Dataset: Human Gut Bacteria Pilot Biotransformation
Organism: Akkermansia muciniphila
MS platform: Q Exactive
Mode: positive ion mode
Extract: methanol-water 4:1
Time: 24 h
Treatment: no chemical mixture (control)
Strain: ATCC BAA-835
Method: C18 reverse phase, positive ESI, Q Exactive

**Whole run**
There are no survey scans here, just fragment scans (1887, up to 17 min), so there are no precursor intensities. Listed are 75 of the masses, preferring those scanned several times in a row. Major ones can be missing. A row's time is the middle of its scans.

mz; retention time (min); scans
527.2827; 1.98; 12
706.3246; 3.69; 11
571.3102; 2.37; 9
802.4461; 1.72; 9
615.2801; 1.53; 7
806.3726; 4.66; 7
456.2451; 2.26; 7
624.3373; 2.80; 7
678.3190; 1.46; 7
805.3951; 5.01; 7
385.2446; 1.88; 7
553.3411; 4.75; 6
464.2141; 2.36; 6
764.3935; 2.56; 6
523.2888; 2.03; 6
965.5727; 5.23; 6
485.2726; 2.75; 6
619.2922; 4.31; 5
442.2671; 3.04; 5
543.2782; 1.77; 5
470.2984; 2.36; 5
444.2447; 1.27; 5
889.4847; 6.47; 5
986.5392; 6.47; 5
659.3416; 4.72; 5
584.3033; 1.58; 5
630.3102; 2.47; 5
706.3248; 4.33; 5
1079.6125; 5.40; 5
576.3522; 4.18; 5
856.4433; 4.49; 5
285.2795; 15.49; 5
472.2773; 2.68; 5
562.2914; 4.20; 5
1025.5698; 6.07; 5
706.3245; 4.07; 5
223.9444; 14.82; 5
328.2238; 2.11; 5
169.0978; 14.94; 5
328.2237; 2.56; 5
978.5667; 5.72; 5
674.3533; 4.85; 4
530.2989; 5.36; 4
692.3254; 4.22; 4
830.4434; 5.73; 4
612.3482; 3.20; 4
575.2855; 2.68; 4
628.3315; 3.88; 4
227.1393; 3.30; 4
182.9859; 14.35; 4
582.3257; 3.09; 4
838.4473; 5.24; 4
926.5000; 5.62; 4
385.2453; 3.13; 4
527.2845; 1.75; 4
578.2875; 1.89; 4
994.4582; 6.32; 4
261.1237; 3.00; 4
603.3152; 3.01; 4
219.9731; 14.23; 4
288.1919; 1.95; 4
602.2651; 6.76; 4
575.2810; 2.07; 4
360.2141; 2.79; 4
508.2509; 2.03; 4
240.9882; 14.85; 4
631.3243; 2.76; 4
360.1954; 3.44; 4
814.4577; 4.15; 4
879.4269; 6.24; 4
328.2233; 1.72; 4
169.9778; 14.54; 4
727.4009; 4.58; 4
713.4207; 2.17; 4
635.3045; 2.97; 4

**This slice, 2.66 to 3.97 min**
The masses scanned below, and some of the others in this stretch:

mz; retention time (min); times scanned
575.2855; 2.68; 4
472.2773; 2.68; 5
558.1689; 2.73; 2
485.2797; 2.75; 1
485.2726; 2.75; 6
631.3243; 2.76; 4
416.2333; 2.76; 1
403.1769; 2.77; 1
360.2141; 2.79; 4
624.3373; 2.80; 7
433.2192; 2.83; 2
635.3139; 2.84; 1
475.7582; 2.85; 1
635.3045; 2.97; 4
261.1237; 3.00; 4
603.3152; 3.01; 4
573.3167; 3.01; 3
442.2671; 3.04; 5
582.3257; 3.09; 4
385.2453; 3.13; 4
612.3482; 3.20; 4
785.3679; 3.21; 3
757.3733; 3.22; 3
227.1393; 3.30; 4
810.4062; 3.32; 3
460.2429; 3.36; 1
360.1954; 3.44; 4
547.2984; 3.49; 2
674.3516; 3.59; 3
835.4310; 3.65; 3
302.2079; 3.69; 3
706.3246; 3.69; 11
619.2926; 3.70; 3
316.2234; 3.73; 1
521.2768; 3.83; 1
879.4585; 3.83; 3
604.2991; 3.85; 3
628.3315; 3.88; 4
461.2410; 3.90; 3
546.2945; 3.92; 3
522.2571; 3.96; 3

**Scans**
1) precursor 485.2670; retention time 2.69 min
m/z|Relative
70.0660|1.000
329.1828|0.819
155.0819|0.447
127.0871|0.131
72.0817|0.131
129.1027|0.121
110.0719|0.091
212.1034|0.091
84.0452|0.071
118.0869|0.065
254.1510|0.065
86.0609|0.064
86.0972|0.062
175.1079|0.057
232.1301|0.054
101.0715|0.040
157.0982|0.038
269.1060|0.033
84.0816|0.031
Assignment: Low-mass fragments fit 118.0869 C5H12NO2+, 86.0972 C5H12N+, 86.0609 C4H8NO+, 84.0452 C4H6NO+, 72.0817 C4H10N+, 70.0660 C4H8N+. Formula: undetermined. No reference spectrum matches.

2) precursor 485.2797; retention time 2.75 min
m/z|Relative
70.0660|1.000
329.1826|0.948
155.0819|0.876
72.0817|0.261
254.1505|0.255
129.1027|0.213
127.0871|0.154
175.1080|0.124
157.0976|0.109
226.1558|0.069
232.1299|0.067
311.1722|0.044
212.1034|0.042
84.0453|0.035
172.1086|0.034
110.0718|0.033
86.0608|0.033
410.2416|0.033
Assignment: Low-mass fragments fit 72.0817 C4H10N+, 70.0660 C4H8N+. Formula: undetermined. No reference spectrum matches.

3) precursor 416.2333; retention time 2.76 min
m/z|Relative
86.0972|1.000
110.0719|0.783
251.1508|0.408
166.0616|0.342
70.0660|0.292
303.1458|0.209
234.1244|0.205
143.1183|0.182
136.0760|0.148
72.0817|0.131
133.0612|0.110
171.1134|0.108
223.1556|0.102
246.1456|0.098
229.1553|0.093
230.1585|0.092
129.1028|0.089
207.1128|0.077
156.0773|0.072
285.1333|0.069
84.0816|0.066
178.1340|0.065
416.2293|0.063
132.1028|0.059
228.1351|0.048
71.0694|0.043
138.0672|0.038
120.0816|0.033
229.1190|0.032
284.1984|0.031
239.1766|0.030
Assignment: [M+H]+ of C21H29N5O4; a weak lead is CCC(C)C(N)C(=O)NC(Cc1cnc[nH]1)C(=O)NC(Cc1ccccc1)C(=O)O or something close to it.
Peak assignments:
  m/z 70.0660 C4H8N+
  m/z 72.0817 C4H10N+
  m/z 84.0816 C5H10N+
  m/z 86.0972 C5H12N+
  m/z 110.0719 C5H8N3+
  m/z 129.1028 C6H13N2O+
  m/z 132.1028 C6H14NO2+
  m/z 133.0612 C4H9N2O3+
  m/z 136.0760 C8H10NO+
  m/z 143.1183 C7H15N2O+
  m/z 156.0773 C6H10N3O2+
  m/z 166.0616 C7H8N3O2+
  m/z 171.1134 C8H15N2O2+
  m/z 178.1340 C10H16N3+
  m/z 207.1128 C11H15N2O2+
  m/z 223.1556 C11H19N4O+
  m/z 228.1351 C10H18N3O3+
  m/z 229.1553 C11H21N2O3+
  m/z 234.1244 C12H16N3O2+
  m/z 246.1456 C10H20N3O4+
  m/z 251.1508 C12H19N4O2+
  m/z 303.1458 C15H19N4O3+
  m/z 416.2293 C21H30N5O4+ (precursor)
Structure candidates for C21H29N5O4 [M+H]+, most likely first:
  0.19 CCC(C)C(N)C(=O)NC(Cc1cnc[nH]1)C(=O)NC(Cc1ccccc1)C(=O)O
  0.04 CC(C)CC(N)C(=O)NC(Cc1cnc[nH]1)C(=O)NC(Cc1ccccc1)C(=O)O
  0.77 other

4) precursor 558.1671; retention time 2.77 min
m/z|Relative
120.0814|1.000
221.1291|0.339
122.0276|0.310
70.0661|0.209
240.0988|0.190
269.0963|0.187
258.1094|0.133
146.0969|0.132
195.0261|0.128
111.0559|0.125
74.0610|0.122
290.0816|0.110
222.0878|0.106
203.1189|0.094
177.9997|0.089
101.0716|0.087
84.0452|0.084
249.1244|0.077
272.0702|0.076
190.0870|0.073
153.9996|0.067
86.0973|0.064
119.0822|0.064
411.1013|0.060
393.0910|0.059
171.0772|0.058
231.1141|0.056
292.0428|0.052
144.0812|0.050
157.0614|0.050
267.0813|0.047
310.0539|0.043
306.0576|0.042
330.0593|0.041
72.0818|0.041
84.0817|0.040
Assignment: Likely formula C22H31N5O8S2 ([M+H]+, ion C22H32N5O8S2+).
Peak assignments:
  m/z 70.0661 C4H8N+
  m/z 72.0818 C4H10N+
  m/z 74.0610 C3H8NO+
  m/z 84.0452 C4H6NO+
  m/z 84.0817 C5H10N+
  m/z 86.0973 C5H12N+
  m/z 101.0716 C4H9N2O+
  m/z 111.0559 C5H7N2O+
  m/z 119.0822 C4H11N2O2+
  m/z 120.0814 C8H10N+
  m/z 122.0276 C3H8NO2S+
  m/z 144.0812 C10H10N+
  m/z 146.0969 C10H12N+
  m/z 157.0614 C6H9N2O3+
  m/z 171.0772 C7H11N2O3+
  m/z 190.0870 C11H12NO2+
  m/z 203.1189 C12H15N2O+
  m/z 221.1291 C12H17N2O2+
  m/z 222.0878 C10H12N3O3+
  m/z 231.1141 C13H15N2O2+
  m/z 240.0988 C10H14N3O4+
  m/z 249.1244 C13H17N2O3+
  m/z 310.0539 C9H16N3O5S2+
Structure candidates for C22H31N5O8S2 [M+H]+, most likely first:
  0.10 CC(O)C1NC(=O)C(CO)NC(=O)C(N)CSSCC(C(=O)O)NC(=O)C(Cc2ccccc2)NC1=O (in silico)
  0.90 other

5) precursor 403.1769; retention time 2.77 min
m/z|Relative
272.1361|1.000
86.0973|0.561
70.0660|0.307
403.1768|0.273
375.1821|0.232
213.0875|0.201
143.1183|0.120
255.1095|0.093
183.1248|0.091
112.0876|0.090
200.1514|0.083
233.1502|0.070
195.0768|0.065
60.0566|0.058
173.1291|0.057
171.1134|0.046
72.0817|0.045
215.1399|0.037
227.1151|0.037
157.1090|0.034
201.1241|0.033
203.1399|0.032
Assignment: Best ion formula, uncertain: C15H27N6O5S+.
Peak assignments:
  m/z 70.0660 C4H8N+
  m/z 72.0817 C4H10N+
  m/z 86.0973 C5H12N+
  m/z 112.0876 C5H10N3+
  m/z 143.1183 C7H15N2O+
  m/z 171.1134 C8H15N2O2+
  m/z 173.1291 C8H17N2O2+
  m/z 183.1248 C8H15N4O+
  m/z 195.0768 C9H11N2O3+
  m/z 200.1514 C8H18N5O+
  m/z 213.0875 C9H13N2O4+
  m/z 233.1502 C10H21N2O4+
  m/z 255.1095 C10H15N4O4+
  m/z 272.1361 C10H18N5O4+
  m/z 375.1821 C14H27N6O4S+
  m/z 403.1768 C15H27N6O5S+ (precursor)
Structure candidates for C15H28N6O6S [M+H-H2O]+, most likely first:
  0.47 Arg-Asp-Met, CSCCC(NC(=O)C(CC(=O)O)NC(=O)C(N)CCCN=C(N)N)C(=O)O
  0.53 other

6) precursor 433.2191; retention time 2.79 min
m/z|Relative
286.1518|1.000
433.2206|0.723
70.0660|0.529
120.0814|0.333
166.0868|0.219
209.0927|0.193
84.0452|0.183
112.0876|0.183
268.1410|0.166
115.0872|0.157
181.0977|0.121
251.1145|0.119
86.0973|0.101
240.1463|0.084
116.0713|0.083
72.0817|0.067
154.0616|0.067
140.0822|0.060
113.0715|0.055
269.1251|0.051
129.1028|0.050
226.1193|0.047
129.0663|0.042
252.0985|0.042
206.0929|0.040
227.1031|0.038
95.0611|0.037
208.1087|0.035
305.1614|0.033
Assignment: Likely formula C20H28N6O5 ([M+H]+, ion C20H29N6O5+).
Peak assignments:
  m/z 70.0660 C4H8N+
  m/z 72.0817 C4H10N+
  m/z 84.0452 C4H6NO+
  m/z 86.0973 C5H12N+
  m/z 112.0876 C5H10N3+
  m/z 113.0715 C5H9N2O+
  m/z 115.0872 C5H11N2O+
  m/z 116.0713 C5H10NO2+
  m/z 120.0814 C8H10N+
  m/z 129.0663 C5H9N2O2+
  m/z 129.1028 C6H13N2O+
  m/z 140.0822 C6H10N3O+
  m/z 154.0616 C6H8N3O2+
  m/z 166.0868 C9H12NO2+
  m/z 181.0977 C9H13N2O2+
  m/z 209.0927 C10H13N2O3+
  m/z 226.1193 C10H16N3O3+
  m/z 240.1463 C10H18N5O2+
  m/z 251.1145 C11H15N4O3+
  m/z 252.0985 C11H14N3O4+
  m/z 268.1410 C11H18N5O3+
  m/z 269.1251 C11H17N4O4+
  m/z 286.1518 C11H20N5O4+
  m/z 433.2206 C20H29N6O5+ (precursor)
Structure candidates, most likely first:
  0.16 N=C(N)NCCCC(NC(=O)C1CCC(=O)N1)C(=O)NC(Cc1ccccc1)C(=O)O as [M+H]+ (in silico)
  0.05 Glu-Arg-Phe, NC(N)=NCCCC(NC(=O)C(N)CCC(=O)O)C(=O)NC(Cc1ccccc1)C(=O)O as [M+H-H2O]+
  0.79 other

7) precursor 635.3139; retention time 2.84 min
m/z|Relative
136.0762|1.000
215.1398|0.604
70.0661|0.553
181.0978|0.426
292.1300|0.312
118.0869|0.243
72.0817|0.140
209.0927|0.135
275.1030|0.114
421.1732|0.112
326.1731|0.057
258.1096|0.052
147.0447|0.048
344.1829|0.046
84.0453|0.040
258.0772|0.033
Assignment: Low-mass fragments fit 118.0869 C5H12NO2+, 72.0817 C4H10N+, 70.0661 C4H8N+. Formula: undetermined. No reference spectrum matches.

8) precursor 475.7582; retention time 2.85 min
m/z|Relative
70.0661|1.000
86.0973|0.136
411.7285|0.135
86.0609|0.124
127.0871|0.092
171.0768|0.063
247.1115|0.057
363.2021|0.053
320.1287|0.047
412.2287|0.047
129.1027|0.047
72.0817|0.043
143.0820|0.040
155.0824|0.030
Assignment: Low-mass fragments fit 171.0768 C7H11N2O3+, 86.0973 C5H12N+, 86.0609 C4H8NO+, 70.0661 C4H8N+. Formula: undetermined. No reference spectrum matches.

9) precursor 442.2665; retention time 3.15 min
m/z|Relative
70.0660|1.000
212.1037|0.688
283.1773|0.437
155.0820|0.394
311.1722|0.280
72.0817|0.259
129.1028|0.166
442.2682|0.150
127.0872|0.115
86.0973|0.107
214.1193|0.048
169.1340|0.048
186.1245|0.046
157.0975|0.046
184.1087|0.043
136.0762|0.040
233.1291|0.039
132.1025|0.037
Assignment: Likely formula C20H35N5O6 ([M+H]+, ion C20H36N5O6+).
Peak assignments:
  m/z 70.0660 C4H8N+
  m/z 72.0817 C4H10N+
  m/z 86.0973 C5H12N+
  m/z 127.0872 C6H11N2O+
  m/z 129.1028 C6H13N2O+
  m/z 155.0820 C7H11N2O2+
  m/z 157.0975 C7H13N2O2+
  m/z 169.1340 C9H17N2O+
  m/z 184.1087 C8H14N3O2+
  m/z 186.1245 C8H16N3O2+
  m/z 212.1037 C9H14N3O3+
  m/z 214.1193 C9H16N3O3+
  m/z 283.1773 C13H23N4O3+
  m/z 311.1722 C14H23N4O4+
  m/z 442.2682 C20H36N5O6+ (precursor)

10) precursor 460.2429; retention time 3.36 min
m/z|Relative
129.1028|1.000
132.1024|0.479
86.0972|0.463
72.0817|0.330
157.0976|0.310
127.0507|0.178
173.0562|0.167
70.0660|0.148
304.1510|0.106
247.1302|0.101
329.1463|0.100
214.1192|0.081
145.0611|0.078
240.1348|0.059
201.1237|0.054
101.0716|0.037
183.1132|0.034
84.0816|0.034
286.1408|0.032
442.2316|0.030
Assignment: Likely formula C19H33N5O8 ([M+H]+, ion C19H34N5O8+).
Peak assignments:
  m/z 70.0660 C4H8N+
  m/z 72.0817 C4H10N+
  m/z 86.0972 C5H12N+
  m/z 127.0507 C5H7N2O2+
  m/z 129.1028 C6H13N2O+
  m/z 132.1024 C6H14NO2+
  m/z 145.0611 C5H9N2O3+
  m/z 157.0976 C7H13N2O2+
  m/z 173.0562 C6H9N2O4+
  m/z 201.1237 C9H17N2O3+
  m/z 214.1192 C9H16N3O3+
  m/z 240.1348 C11H18N3O3+
  m/z 247.1302 C10H19N2O5+
  m/z 304.1510 C12H22N3O6+
  m/z 329.1463 C13H21N4O6+
Structure candidates for C19H33N5O8 [M+H]+, most likely first:
  0.12 CC(C)CC(NC(=O)C(CC(=O)O)NC(=O)CNC(=O)C(NC(=O)CN)C(C)C)C(=O)O (in silico)
  0.88 other

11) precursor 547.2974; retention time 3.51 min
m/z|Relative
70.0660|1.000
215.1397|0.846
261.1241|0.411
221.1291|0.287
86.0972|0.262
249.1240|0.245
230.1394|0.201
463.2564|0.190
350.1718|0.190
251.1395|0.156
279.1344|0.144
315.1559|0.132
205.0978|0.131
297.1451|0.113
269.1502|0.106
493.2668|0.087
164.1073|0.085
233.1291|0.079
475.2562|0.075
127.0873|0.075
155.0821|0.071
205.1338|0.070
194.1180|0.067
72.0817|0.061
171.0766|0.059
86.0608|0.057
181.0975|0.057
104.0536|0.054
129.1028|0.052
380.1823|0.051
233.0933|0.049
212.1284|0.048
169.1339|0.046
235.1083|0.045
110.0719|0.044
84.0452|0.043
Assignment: Low-mass fragments fit 171.0766 C7H11N2O3+, 86.0972 C5H12N+, 86.0608 C4H8NO+, 72.0817 C4H10N+, 70.0660 C4H8N+. Formula: undetermined. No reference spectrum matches.

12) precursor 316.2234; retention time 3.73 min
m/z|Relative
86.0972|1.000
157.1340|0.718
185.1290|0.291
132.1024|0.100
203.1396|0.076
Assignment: Likely formula C15H29N3O4 ([M+H]+, ion C15H30N3O4+).
Peak assignments:
  m/z 86.0972 C5H12N+
  m/z 132.1024 C6H14NO2+
  m/z 157.1340 C8H17N2O+
  m/z 185.1290 C9H17N2O2+
  m/z 203.1396 C9H19N2O3+

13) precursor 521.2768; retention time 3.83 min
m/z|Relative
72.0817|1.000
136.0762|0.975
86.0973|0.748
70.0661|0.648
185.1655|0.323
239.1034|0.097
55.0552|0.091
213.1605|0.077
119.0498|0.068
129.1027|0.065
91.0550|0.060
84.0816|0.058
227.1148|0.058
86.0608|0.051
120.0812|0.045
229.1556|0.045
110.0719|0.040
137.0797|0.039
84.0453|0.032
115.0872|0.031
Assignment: Best ion formula, uncertain: C29H37N4O5+.
Peak assignments:
  m/z 55.0552 C4H7+
  m/z 70.0661 C4H8N+
  m/z 72.0817 C4H10N+
  m/z 84.0816 C5H10N+
  m/z 86.0608 C4H8NO+
  m/z 86.0973 C5H12N+
  m/z 91.0550 C7H7+
  m/z 119.0498 C8H7O+
  m/z 120.0812 C8H10N+
  m/z 129.1027 C6H13N2O+
  m/z 136.0762 C8H10NO+
  m/z 185.1655 C10H21N2O+
  m/z 213.1605 C11H21N2O2+
  m/z 227.1148 C9H15N4O3+
  m/z 229.1556 C11H21N2O3+
  m/z 239.1034 C11H15N2O4+

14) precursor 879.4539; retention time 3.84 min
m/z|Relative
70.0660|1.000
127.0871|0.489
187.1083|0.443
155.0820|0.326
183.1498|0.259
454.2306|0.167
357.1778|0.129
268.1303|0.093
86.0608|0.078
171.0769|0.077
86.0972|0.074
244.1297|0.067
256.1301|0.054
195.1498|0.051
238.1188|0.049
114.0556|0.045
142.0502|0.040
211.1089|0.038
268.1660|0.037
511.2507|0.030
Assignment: Best ion formula, uncertain: C39H63N10O13+.
Peak assignments:
  m/z 70.0660 C4H8N+
  m/z 86.0608 C4H8NO+
  m/z 86.0972 C5H12N+
  m/z 114.0556 C5H8NO2+
  m/z 127.0871 C6H11N2O+
  m/z 142.0502 C6H8NO3+
  m/z 155.0820 C7H11N2O2+
  m/z 171.0769 C7H11N2O3+
  m/z 183.1498 C10H19N2O+
  m/z 187.1083 C8H15N2O3+
  m/z 195.1498 C11H19N2O+
  m/z 238.1188 C11H16N3O3+
  m/z 244.1297 C10H18N3O4+

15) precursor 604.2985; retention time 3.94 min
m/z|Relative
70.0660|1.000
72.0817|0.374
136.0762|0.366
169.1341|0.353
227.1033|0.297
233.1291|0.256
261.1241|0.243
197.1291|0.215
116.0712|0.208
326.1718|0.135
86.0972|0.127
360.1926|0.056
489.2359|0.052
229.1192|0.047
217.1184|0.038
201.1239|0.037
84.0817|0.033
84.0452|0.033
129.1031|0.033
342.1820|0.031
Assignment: [M+H]+ of C29H41N5O9; probably beta-casochemotide-1, CC(C)C(NC(=O)C1CCCN1C(=O)C(N)Cc1ccc(O)cc1)C(=O)NC(CCC(=O)O)C(=O)N1CCCC1C(=O)O or a near isomer.
Peak assignments:
  m/z 70.0660 C4H8N+
  m/z 72.0817 C4H10N+
  m/z 86.0972 C5H12N+
  m/z 116.0712 C5H10NO2+
  m/z 136.0762 C8H10NO+
  m/z 169.1341 C9H17N2O+
  m/z 197.1291 C10H17N2O2+
  m/z 227.1033 C10H15N2O4+
  m/z 229.1192 C10H17N2O4+
  m/z 233.1291 C13H17N2O2+
  m/z 261.1241 C14H17N2O3+
  m/z 326.1718 C15H24N3O5+
  m/z 360.1926 C19H26N3O4+
  m/z 489.2359 C24H33N4O7+

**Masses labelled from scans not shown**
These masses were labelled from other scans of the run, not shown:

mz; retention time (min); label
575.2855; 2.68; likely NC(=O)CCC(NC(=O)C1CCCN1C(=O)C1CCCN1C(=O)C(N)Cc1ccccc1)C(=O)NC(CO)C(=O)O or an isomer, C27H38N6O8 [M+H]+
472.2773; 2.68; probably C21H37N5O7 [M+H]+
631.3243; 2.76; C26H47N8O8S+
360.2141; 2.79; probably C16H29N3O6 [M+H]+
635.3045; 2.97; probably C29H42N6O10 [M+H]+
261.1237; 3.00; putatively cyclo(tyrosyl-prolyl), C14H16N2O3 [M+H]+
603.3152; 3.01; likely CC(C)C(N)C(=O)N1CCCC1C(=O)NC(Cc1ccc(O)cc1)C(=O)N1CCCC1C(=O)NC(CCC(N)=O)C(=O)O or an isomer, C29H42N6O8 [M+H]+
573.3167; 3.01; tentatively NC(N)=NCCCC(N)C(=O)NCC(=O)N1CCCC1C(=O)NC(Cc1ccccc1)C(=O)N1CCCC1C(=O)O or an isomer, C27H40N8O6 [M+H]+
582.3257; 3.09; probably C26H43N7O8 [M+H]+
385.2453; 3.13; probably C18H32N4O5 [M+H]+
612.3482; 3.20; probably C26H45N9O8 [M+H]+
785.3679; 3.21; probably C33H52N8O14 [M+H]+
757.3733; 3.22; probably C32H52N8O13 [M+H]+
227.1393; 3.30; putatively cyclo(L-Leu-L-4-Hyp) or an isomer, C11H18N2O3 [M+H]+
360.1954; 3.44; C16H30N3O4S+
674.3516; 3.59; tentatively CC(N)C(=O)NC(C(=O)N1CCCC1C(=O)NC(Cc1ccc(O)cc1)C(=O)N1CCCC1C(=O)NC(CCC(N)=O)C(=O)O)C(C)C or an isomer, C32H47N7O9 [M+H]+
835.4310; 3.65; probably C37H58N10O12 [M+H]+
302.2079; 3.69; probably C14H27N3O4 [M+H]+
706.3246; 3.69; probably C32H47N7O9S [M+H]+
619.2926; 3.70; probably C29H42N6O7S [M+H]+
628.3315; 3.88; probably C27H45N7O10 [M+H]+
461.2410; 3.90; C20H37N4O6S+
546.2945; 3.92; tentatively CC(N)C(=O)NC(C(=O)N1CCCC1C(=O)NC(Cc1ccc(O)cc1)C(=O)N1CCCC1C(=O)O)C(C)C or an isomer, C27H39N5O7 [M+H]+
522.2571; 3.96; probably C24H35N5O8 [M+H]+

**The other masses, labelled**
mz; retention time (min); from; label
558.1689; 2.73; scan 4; probably C22H31N5O8S2 [M+H]+
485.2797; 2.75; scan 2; unlabelled
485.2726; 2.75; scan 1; unlabelled
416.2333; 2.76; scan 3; tentatively CCC(C)C(N)C(=O)NC(Cc1cnc[nH]1)C(=O)NC(Cc1ccccc1)C(=O)O or an isomer, C21H29N5O4 [M+H]+
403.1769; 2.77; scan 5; tentatively C15H27N6O5S+
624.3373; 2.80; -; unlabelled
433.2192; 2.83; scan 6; probably C20H28N6O5 [M+H]+
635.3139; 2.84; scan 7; unlabelled
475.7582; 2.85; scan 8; unlabelled
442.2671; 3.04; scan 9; probably C20H35N5O6 [M+H]+
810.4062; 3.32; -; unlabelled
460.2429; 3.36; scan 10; probably C19H33N5O8 [M+H]+
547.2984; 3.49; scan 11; unlabelled
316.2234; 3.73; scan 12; probably C15H29N3O4 [M+H]+
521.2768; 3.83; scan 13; tentatively C29H37N4O5+
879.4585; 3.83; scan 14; tentatively C39H63N10O13+
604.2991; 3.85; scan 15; likely beta-casochemotide-1 or an isomer, C29H41N5O9 [M+H]+